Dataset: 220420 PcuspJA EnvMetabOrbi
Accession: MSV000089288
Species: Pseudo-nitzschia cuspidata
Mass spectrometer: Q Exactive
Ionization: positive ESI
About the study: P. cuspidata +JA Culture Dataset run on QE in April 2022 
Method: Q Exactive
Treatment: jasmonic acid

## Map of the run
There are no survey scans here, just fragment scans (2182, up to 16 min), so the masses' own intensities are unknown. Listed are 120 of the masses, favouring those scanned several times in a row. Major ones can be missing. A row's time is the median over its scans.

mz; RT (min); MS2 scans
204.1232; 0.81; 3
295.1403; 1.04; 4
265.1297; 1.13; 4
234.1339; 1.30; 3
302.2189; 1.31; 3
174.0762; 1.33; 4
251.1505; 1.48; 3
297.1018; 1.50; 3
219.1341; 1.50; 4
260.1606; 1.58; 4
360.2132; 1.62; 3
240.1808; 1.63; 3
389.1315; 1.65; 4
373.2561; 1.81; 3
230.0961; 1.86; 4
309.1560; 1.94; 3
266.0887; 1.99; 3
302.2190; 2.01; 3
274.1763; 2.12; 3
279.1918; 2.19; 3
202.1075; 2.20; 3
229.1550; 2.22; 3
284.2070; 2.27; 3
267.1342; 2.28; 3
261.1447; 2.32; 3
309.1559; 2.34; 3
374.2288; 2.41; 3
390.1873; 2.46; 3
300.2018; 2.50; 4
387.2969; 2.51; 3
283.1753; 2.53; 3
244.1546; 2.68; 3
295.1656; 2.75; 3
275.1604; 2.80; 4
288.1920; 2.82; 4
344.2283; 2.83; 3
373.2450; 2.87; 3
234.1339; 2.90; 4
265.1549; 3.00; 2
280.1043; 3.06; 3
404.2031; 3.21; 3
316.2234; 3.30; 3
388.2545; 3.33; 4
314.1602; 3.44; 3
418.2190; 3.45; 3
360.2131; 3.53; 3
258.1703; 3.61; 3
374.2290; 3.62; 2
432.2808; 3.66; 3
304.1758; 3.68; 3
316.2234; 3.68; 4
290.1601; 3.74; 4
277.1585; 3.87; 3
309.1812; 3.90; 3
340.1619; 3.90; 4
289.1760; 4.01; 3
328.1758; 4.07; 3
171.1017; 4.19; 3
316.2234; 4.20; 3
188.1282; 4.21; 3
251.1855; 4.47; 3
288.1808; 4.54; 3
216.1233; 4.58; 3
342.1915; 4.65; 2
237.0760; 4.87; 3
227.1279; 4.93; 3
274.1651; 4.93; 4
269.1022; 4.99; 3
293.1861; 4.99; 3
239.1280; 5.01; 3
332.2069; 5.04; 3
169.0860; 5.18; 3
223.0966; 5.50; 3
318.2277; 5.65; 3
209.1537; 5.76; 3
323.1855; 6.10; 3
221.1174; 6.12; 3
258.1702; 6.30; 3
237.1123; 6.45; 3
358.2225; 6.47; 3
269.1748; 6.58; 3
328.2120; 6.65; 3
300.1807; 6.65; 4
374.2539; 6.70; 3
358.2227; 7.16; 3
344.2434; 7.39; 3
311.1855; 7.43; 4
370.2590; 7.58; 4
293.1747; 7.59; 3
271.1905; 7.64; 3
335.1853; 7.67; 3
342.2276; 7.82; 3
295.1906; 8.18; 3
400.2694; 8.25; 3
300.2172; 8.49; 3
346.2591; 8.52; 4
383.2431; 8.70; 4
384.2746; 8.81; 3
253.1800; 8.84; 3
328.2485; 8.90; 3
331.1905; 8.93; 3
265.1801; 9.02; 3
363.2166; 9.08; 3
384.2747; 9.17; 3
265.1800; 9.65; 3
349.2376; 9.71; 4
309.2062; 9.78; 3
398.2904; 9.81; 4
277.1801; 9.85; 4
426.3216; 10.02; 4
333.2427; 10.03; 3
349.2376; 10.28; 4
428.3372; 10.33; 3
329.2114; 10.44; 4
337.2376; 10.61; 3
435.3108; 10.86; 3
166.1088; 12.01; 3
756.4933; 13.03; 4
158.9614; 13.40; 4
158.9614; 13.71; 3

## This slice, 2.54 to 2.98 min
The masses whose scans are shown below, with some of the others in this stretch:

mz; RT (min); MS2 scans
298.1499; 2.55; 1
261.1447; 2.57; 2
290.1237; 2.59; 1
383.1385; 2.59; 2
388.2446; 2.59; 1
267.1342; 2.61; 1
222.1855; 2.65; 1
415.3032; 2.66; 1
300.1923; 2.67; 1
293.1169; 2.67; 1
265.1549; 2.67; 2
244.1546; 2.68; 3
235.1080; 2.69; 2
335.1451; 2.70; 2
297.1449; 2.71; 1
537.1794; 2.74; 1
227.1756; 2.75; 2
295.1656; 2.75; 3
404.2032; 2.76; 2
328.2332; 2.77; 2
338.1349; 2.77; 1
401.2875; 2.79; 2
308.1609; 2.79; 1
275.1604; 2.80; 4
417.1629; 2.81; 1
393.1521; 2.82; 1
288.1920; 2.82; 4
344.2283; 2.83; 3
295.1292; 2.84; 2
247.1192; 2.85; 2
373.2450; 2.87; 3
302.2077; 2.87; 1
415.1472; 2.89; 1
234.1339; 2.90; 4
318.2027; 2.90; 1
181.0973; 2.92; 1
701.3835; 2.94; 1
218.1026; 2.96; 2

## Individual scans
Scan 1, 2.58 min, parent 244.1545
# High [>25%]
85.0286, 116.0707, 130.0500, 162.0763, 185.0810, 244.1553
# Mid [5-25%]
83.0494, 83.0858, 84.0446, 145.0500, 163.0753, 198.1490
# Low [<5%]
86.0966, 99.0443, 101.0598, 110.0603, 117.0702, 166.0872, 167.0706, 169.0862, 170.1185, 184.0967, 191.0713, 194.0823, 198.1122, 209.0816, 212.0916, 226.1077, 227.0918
Level 3: CAR 5:1 | C12H21NO4 | [M+H]+.
Fragment ions: 83.0494 = C5H7O+ | 83.0858 = C6H11+ | 84.0446 = C4H6NO+ | 85.0286 = C4H5O2+ | 101.0598 = C5H9O2+ | 116.0707 = C5H10NO2+ | 130.0500 = C5H8NO3+ | 145.0500 = C6H9O4+ (C6H13N lost) | 162.0763 = C6H12NO4+ (C6H10 lost) | 163.0753 = C10H11O2+ | 185.0810 = C9H13O4+ (C3H9N lost) | 198.1122 = C10H16NO3+ (C2H6O lost) | 198.1490 = C11H20NO2+ (CH2O2 lost) | 244.1553 = C12H22NO4+ (precursor)

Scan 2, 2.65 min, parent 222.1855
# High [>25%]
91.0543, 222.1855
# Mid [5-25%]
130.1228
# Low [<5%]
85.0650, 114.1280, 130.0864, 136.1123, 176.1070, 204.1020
C14H24NO+; most likely C14H24NO as [M]+. No structure assigned. Class: Benzene and substituted derivatives.
Fragment ions: 91.0543 = C7H7+ | 130.1228 = C7H16NO+ (C7H8 lost) | 222.1855 = C14H24NO+ (precursor)
Chance of each structure for C14H24NO [M]+: C[N+](C)(CCCCCO)Cc1ccccc1 (in silico): 0.19 | none of these: 0.81

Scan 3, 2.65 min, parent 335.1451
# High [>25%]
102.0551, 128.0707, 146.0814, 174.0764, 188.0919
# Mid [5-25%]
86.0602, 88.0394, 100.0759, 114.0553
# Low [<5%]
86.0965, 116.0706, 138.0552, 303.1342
C13H23N2O8+; most likely C13H22N2O8 as [M+H]+. No structure assigned. Class: Carboxylic acids and derivatives.
Fragment ions: 86.0602 = C4H8NO+ | 88.0394 = C3H6NO2+ | 100.0759 = C5H10NO+ | 102.0551 = C4H8NO2+ | 114.0553 = C5H8NO2+ | 128.0707 = C6H10NO2+ | 146.0814 = C6H12NO3+ | 174.0764 = C7H12NO4+ | 188.0919 = C8H14NO4+
Chance of each structure for C13H22N2O8 [M+H]+: COC(=O)CN(CCN(CC(=O)OC)CC(=O)OC)CC(=O)O: 0.31 | none of these: 0.69

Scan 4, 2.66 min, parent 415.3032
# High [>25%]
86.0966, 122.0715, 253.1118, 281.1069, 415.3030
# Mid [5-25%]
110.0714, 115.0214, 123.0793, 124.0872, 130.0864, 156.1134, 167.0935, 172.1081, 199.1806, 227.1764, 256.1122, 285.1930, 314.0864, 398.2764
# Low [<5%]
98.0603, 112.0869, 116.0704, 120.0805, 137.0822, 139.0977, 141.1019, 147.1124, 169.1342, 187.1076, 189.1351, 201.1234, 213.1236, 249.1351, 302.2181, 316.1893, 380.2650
C19H39N6O4+; most likely C19H38N6O4 as [M+H]+. No structure assigned. Class: Polypeptides.
Fragment ions: 86.0966 = C5H12N+ | 98.0603 = C5H8NO+ | 110.0714 = C5H8N3+ | 112.0869 = C5H10N3+ | 116.0704 = C5H10NO2+ | 120.0805 = C8H10N+ | 122.0715 = C6H8N3+ | 124.0872 = C6H10N3+ | 130.0864 = C6H12NO2+ | 137.0822 = C6H9N4+ | 139.0977 = C6H11N4+ | 141.1019 = C7H13N2O+ | 147.1124 = C6H15N2O2+ | 156.1134 = C7H14N3O+ | 167.0935 = C7H11N4O+ | 169.1342 = C9H17N2O+ | 172.1081 = C7H14N3O2+ | 187.1076 = C8H15N2O3+ | 189.1351 = C7H17N4O2+ | 199.1806 = C11H23N2O+ | 201.1234 = C9H17N2O3+ | 213.1236 = C10H17N2O3+ | 227.1764 = C12H23N2O2+ | 285.1930 = C13H25N4O3+ | 302.2181 = C13H28N5O3+ | 380.2650 = C19H34N5O3+ (H2O + NH3 lost) | 398.2764 = C19H36N5O4+ (NH3 lost) | 415.3030 = C19H39N6O4+ (precursor)

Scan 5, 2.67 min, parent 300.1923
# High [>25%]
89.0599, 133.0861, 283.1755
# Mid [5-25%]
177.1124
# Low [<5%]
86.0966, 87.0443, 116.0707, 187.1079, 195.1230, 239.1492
C14H26N3O4+; most likely C14H25N3O4 as [M+H]+. No structure assigned.
Fragment ions: 187.1079 = C8H15N2O3+

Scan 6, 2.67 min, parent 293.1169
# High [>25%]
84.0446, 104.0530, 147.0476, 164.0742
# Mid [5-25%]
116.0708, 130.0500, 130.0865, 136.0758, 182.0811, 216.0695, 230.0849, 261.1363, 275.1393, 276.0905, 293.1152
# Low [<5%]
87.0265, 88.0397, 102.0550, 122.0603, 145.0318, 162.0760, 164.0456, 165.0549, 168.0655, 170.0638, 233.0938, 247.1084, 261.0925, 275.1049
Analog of gamma-Glutamylmethionine (CSCCC(NC(=O)CCC(N)C(=O)O)C(=O)O); mass difference +14.0157, +CH2. Formula C11H20N2O5S, [M+H]+. Reads as one more CH2 (methylated form or homolog). Treat the relationship as a lead only.
Fragment ions: 84.0446 = C4H6NO+ | 87.0265 = C4H7S+ | 102.0550 = C4H8NO2+ | 104.0530 = C4H10NS+ | 116.0708 = C5H10NO2+ | 122.0603 = C7H8NO+ | 130.0500 = C5H8NO3+ | 136.0758 = C8H10NO+ | 145.0318 = C6H9O2S+ | 147.0476 = C6H11O2S+ | 164.0742 = C6H14NO2S+ | 168.0655 = C8H10NO3+ | 170.0638 = C8H12NOS+ | 182.0811 = C9H12NO3+ | 216.0695 = C9H14NO3S+ (C2H7NO2 lost) | 230.0849 = C10H16NO3S+ (CH5NO2 lost) | 276.0905 = C11H18NO5S+ (NH3 lost) | 293.1152 = C11H21N2O5S+ (precursor)

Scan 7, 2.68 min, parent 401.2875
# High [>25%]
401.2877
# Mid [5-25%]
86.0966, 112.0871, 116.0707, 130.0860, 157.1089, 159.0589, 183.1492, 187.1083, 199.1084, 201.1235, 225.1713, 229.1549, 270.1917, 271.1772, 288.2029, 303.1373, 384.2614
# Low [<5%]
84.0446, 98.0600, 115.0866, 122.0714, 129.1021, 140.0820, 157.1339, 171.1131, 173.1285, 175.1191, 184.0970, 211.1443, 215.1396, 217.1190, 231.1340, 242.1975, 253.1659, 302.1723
Composition C18H37N6O4+; not identified further. Class: Polypeptides.
Fragment ions: 84.0446 = C4H6NO+ | 86.0966 = C5H12N+ | 98.0600 = C5H8NO+ | 112.0871 = C5H10N3+ | 115.0866 = C5H11N2O+ | 116.0707 = C5H10NO2+ | 122.0714 = C6H8N3+ | 129.1021 = C6H13N2O+ | 130.0860 = C6H12NO2+ | 140.0820 = C6H10N3O+ | 157.1089 = C6H13N4O+ | 157.1339 = C8H17N2O+ | 171.1131 = C8H15N2O2+ | 173.1285 = C8H17N2O2+ | 175.1191 = C6H15N4O2+ | 183.1492 = C10H19N2O+ | 184.0970 = C9H14NO3+ | 187.1083 = C8H15N2O3+ | 199.1084 = C9H15N2O3+ | 201.1235 = C9H17N2O3+ | 211.1443 = C11H19N2O2+ | 215.1396 = C10H19N2O3+ | 225.1713 = C11H21N4O+ | 229.1549 = C11H21N2O3+ | 231.1340 = C10H19N2O4+ | 242.1975 = C11H24N5O+ | 253.1659 = C12H21N4O2+ | 271.1772 = C12H23N4O3+ | 288.2029 = C12H26N5O3+ | 384.2614 = C18H34N5O4+ (NH3 lost) | 401.2877 = C18H37N6O4+ (precursor)

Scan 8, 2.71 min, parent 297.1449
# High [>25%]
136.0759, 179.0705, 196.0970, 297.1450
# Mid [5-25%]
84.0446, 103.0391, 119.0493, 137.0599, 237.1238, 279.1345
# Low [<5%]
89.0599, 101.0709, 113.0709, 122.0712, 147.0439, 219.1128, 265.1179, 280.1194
C14H21N2O5+; most likely C14H20N2O5 as [M+H]+. No structure assigned. Class: Carboxylic acids and derivatives.
Fragment ions: 84.0446 = C4H6NO+ | 89.0599 = C4H9O2+ | 101.0709 = C4H9N2O+ | 103.0391 = C4H7O3+ | 119.0493 = C8H7O+ | 136.0759 = C8H10NO+ | 137.0599 = C8H9O2+ | 147.0439 = C9H7O2+ | 179.0705 = C10H11O3+ | 196.0970 = C10H14NO3+ | 237.1238 = C12H17N2O3+ (C2H4O2 lost) | 279.1345 = C14H19N2O4+ (H2O lost) | 297.1450 = C14H21N2O5+ (precursor)
Chance of each structure for C14H20N2O5 [M+H]+: COC(=O)C(Cc1ccc(O)cc1)NC(=O)C(N)C(C)O (in silico): 0.22 | none of these: 0.78

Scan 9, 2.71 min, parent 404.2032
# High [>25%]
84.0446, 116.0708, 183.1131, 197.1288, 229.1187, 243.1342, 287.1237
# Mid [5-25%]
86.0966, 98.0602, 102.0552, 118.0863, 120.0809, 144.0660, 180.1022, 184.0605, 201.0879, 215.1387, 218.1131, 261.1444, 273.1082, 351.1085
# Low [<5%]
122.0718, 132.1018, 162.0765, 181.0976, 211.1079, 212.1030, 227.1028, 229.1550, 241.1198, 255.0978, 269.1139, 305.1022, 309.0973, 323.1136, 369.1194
C17H30N3O8+; most likely C17H29N3O8 as [M+H]+. No structure assigned.
Fragment ions: 84.0446 = C4H6NO+ | 86.0966 = C5H12N+ | 98.0602 = C5H8NO+ | 102.0552 = C4H8NO2+ | 116.0708 = C5H10NO2+ | 118.0863 = C5H12NO2+ | 120.0809 = C8H10N+ | 144.0660 = C6H10NO3+ | 162.0765 = C6H12NO4+ | 180.1022 = C10H14NO2+ | 183.1131 = C9H15N2O2+ | 184.0605 = C8H10NO4+ | 197.1288 = C10H17N2O2+ | 201.0879 = C8H13N2O4+ | 215.1387 = C10H19N2O3+ | 218.1131 = C8H16N3O4+ | 227.1028 = C10H15N2O4+ | 229.1187 = C10H17N2O4+ | 243.1342 = C11H19N2O4+ | 255.0978 = C11H15N2O5+ | 261.1444 = C11H21N2O5+ | 269.1139 = C12H17N2O5+ | 273.1082 = C11H17N2O6+ | 287.1237 = C12H19N2O6+

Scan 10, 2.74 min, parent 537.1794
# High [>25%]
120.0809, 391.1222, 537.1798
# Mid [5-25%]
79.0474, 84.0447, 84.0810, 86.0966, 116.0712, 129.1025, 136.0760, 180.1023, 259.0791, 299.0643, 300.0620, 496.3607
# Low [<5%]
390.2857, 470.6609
Precursor loses C6H10O4 to 391.1222. Small ions: 136.0760 C8H10NO+, 129.1025 C6H13N2O+, 120.0809 C8H10N+, 86.0966 C5H12N+, 84.0810 C5H10N+, 84.0447 C4H6NO+. Commonly read as 136.0760 (tyrosine immonium), 120.0809 (phenylalanine immonium), 86.0966 (leucine or isoleucine immonium), though other structures fit.

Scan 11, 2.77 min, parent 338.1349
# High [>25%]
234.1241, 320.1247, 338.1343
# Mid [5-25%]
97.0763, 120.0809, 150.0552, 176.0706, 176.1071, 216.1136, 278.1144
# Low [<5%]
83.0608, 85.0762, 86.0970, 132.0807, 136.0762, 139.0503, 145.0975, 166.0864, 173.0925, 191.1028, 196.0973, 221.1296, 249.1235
C15H20N3O6+; most likely C15H19N3O6 as [M+H]+. No structure assigned.
Fragment ions: 97.0763 = C5H9N2+ | 120.0809 = C8H10N+ | 139.0503 = C6H7N2O2+ | 145.0975 = C6H13N2O2+ | 150.0552 = C8H8NO2+ | 173.0925 = C7H13N2O3+ | 176.0706 = C10H10NO2+ | 176.1071 = C11H14NO+ | 216.1136 = C12H14N3O+ | 221.1296 = C12H17N2O2+ | 234.1241 = C12H16N3O2+ | 278.1144 = C13H16N3O4+ (C2H4O2 lost) | 320.1247 = C15H18N3O5+ (H2O lost) | 338.1343 = C15H20N3O6+ (precursor)

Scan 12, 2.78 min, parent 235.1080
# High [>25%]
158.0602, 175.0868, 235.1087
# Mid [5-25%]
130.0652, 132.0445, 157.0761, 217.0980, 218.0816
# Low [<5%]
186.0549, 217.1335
C12H15N2O3+; most likely C12H14N2O3 as [M+H]+. No structure assigned.
Fragment ions: 130.0652 = C9H8N+ | 132.0445 = C8H6NO+ | 157.0761 = C10H9N2+ (C2H6O3 lost) | 158.0602 = C10H8NO+ (C2H7NO2 lost) | 175.0868 = C10H11N2O+ (C2H4O2 lost) | 217.0980 = C12H13N2O2+ (H2O lost) | 218.0816 = C12H12NO3+ (NH3 lost) | 235.1087 = C12H15N2O3+ (precursor)
Chance of each structure for C12H14N2O3 [M+H]+: COC(=O)C(N)CC1C(=O)Nc2ccccc21 (in silico): 0.15 | COC(=O)CC1c2ccccc2NC(=O)C1N: 0.05 | COC(=O)C1CC2c3ccccc3NOC2N1: 0.05 | COC(=O)C1CC2(O)c3ccccc3NC2N1: 0.05 | none of these: 0.70

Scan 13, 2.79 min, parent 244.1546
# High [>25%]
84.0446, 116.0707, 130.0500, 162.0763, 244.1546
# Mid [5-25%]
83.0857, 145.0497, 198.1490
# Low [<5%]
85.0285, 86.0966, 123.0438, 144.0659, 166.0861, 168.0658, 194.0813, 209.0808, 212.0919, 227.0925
Composition C12H22NO4+; not identified further. Class: Carboxylic acids and derivatives.
Fragment ions: 83.0857 = C6H11+ | 84.0446 = C4H6NO+ | 116.0707 = C5H10NO2+ | 130.0500 = C5H8NO3+ | 144.0659 = C6H10NO3+ | 145.0497 = C6H9O4+ (C6H13N lost) | 162.0763 = C6H12NO4+ (C6H10 lost) | 198.1490 = C11H20NO2+ (CH2O2 lost) | 244.1546 = C12H22NO4+ (precursor)

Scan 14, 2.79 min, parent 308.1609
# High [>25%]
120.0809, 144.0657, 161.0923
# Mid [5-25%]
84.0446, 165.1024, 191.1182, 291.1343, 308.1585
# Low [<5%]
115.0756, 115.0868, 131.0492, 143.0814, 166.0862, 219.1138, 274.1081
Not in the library, but it fragments like Phe-Gln (NC(=O)CCC(NC(=O)C(N)Cc1ccccc1)C(=O)O) offset by +14.0157 = +CH2. Likely C15H21N3O4, observed as [M+H]+. Suggests one more CH2 (methylated form or homolog). The scaffold is a hypothesis.
Fragment ions: 84.0446 = C4H6NO+ | 115.0868 = C5H11N2O+ | 120.0809 = C8H10N+ | 131.0492 = C9H7O+ | 144.0657 = C6H10NO3+ | 161.0923 = C6H13N2O3+ | 165.1024 = C9H13N2O+ | 191.1182 = C11H15N2O+ | 219.1138 = C12H15N2O2+ (C3H7NO2 lost) | 291.1343 = C15H19N2O4+ (NH3 lost) | 308.1585 = C15H22N3O4+ (precursor)

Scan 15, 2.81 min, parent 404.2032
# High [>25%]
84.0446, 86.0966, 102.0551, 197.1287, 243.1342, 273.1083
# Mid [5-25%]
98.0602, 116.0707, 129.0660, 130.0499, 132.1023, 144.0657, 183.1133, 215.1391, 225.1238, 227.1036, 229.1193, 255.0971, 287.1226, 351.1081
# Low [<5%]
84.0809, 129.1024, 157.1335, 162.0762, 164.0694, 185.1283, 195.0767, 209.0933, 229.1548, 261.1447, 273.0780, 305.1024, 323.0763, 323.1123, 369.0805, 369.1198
C17H30N3O8+; most likely C17H29N3O8 as [M+H]+. No structure assigned.
Fragment ions: 84.0446 = C4H6NO+ | 86.0966 = C5H12N+ | 98.0602 = C5H8NO+ | 102.0551 = C4H8NO2+ | 116.0707 = C5H10NO2+ | 129.0660 = C5H9N2O2+ | 129.1024 = C6H13N2O+ | 130.0499 = C5H8NO3+ | 132.1023 = C6H14NO2+ | 144.0657 = C6H10NO3+ | 162.0762 = C6H12NO4+ | 183.1133 = C9H15N2O2+ | 195.0767 = C9H11N2O3+ | 197.1287 = C10H17N2O2+ | 215.1391 = C10H19N2O3+ | 225.1238 = C11H17N2O3+ | 227.1036 = C10H15N2O4+ | 229.1193 = C10H17N2O4+ | 243.1342 = C11H19N2O4+ | 255.0971 = C11H15N2O5+ | 261.1447 = C11H21N2O5+ | 273.1083 = C11H17N2O6+

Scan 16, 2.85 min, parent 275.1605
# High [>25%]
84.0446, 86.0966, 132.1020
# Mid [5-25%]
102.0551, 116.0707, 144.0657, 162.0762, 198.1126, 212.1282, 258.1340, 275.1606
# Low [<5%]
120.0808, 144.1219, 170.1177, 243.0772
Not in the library, but it fragments like gamma-Glutamylleucine (CC(C)CC(NC(=O)CCC(N)C(=O)O)C(=O)O) offset by +14.0157 = +CH2. That gives C12H22N2O5 ([M+H]+). Most simply one more CH2 (methylated form or homolog), position undetermined. Treat the relationship as a lead only.
Fragment ions: 84.0446 = C4H6NO+ | 86.0966 = C5H12N+ | 102.0551 = C4H8NO2+ | 116.0707 = C5H10NO2+ | 132.1020 = C6H14NO2+ | 144.0657 = C6H10NO3+ | 170.1177 = C9H16NO2+ | 198.1126 = C10H16NO3+ (C2H7NO2 lost) | 212.1282 = C11H18NO3+ (CH5NO2 lost) | 258.1340 = C12H20NO5+ (NH3 lost) | 275.1606 = C12H23N2O5+ (precursor)

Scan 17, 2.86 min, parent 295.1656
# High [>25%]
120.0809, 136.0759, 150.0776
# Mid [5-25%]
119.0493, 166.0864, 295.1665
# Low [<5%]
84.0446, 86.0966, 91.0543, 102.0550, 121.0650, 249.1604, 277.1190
[M+H]+ of C15H22N2O4. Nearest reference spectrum H-Tyr-Leu-OH, CC(C)CC(NC(=O)C(N)Cc1ccc(O)cc1)C(=O)O; the fit is partial, so an isomer is as likely. (Organic acids and derivatives > Carboxylic acids and derivatives).
Fragment ions: 84.0446 = C4H6NO+ | 86.0966 = C5H12N+ | 91.0543 = C7H7+ | 119.0493 = C8H7O+ | 120.0809 = C8H10N+ | 121.0650 = C8H9O+ | 136.0759 = C8H10NO+ | 166.0864 = C9H12NO2+ | 249.1604 = C14H21N2O2+ (CH2O2 lost) | 295.1665 = C15H23N2O4+ (precursor)

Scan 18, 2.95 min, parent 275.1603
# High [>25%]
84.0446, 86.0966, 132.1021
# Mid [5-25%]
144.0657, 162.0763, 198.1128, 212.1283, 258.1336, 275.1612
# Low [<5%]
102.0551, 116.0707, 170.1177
Level 3: related to the [M+H]+ ion of gamma-Glutamylleucine, CC(C)CC(NC(=O)CCC(N)C(=O)O)C(=O)O, with +CH2 (+14.0157 Da). That gives C12H22N2O5 ([M+H]+). Probably one more CH2 (methylated form or homolog); the site is not known.
Fragment ions: 84.0446 = C4H6NO+ | 86.0966 = C5H12N+ | 102.0551 = C4H8NO2+ | 116.0707 = C5H10NO2+ | 132.1021 = C6H14NO2+ | 144.0657 = C6H10NO3+ | 170.1177 = C9H16NO2+ | 198.1128 = C10H16NO3+ (C2H7NO2 lost) | 212.1283 = C11H18NO3+ (CH5NO2 lost) | 258.1336 = C12H20NO5+ (NH3 lost) | 275.1612 = C12H23N2O5+ (precursor)

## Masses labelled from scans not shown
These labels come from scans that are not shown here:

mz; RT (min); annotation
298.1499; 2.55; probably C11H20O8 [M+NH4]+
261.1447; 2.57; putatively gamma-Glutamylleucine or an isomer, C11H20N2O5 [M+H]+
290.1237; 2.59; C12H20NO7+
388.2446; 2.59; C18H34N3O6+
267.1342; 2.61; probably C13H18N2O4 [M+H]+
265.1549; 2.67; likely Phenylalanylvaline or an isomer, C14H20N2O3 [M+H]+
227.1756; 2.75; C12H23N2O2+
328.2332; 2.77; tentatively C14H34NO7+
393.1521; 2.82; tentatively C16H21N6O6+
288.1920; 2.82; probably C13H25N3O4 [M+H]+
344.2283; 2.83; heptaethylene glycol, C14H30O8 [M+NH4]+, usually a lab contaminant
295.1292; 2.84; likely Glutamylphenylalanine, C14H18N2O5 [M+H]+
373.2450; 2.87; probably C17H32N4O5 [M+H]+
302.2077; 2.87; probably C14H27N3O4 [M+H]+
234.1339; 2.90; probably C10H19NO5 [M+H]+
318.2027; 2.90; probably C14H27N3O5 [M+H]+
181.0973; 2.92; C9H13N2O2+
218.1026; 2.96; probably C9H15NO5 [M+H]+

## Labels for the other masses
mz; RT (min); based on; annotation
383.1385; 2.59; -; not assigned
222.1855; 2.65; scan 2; probably C14H24NO [M]+
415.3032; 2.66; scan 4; probably C19H38N6O4 [M+H]+
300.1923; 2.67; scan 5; probably C14H25N3O4 [M+H]+
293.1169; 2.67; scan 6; probably C11H20N2O5S [M+H]+
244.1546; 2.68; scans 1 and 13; CAR 5:1, C12H21NO4 [M+H]+
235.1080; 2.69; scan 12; probably C12H14N2O3 [M+H]+
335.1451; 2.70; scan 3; probably C13H22N2O8 [M+H]+
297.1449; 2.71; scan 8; probably C14H20N2O5 [M+H]+
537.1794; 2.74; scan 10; not assigned
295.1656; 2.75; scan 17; tentatively H-Tyr-Leu-OH or an isomer, C15H22N2O4 [M+H]+
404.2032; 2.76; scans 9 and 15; probably C17H29N3O8 [M+H]+
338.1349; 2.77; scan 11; probably C15H19N3O6 [M+H]+
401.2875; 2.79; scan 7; C18H37N6O4+
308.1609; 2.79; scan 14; probably C15H21N3O4 [M+H]+
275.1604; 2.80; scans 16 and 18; probably C12H22N2O5 [M+H]+
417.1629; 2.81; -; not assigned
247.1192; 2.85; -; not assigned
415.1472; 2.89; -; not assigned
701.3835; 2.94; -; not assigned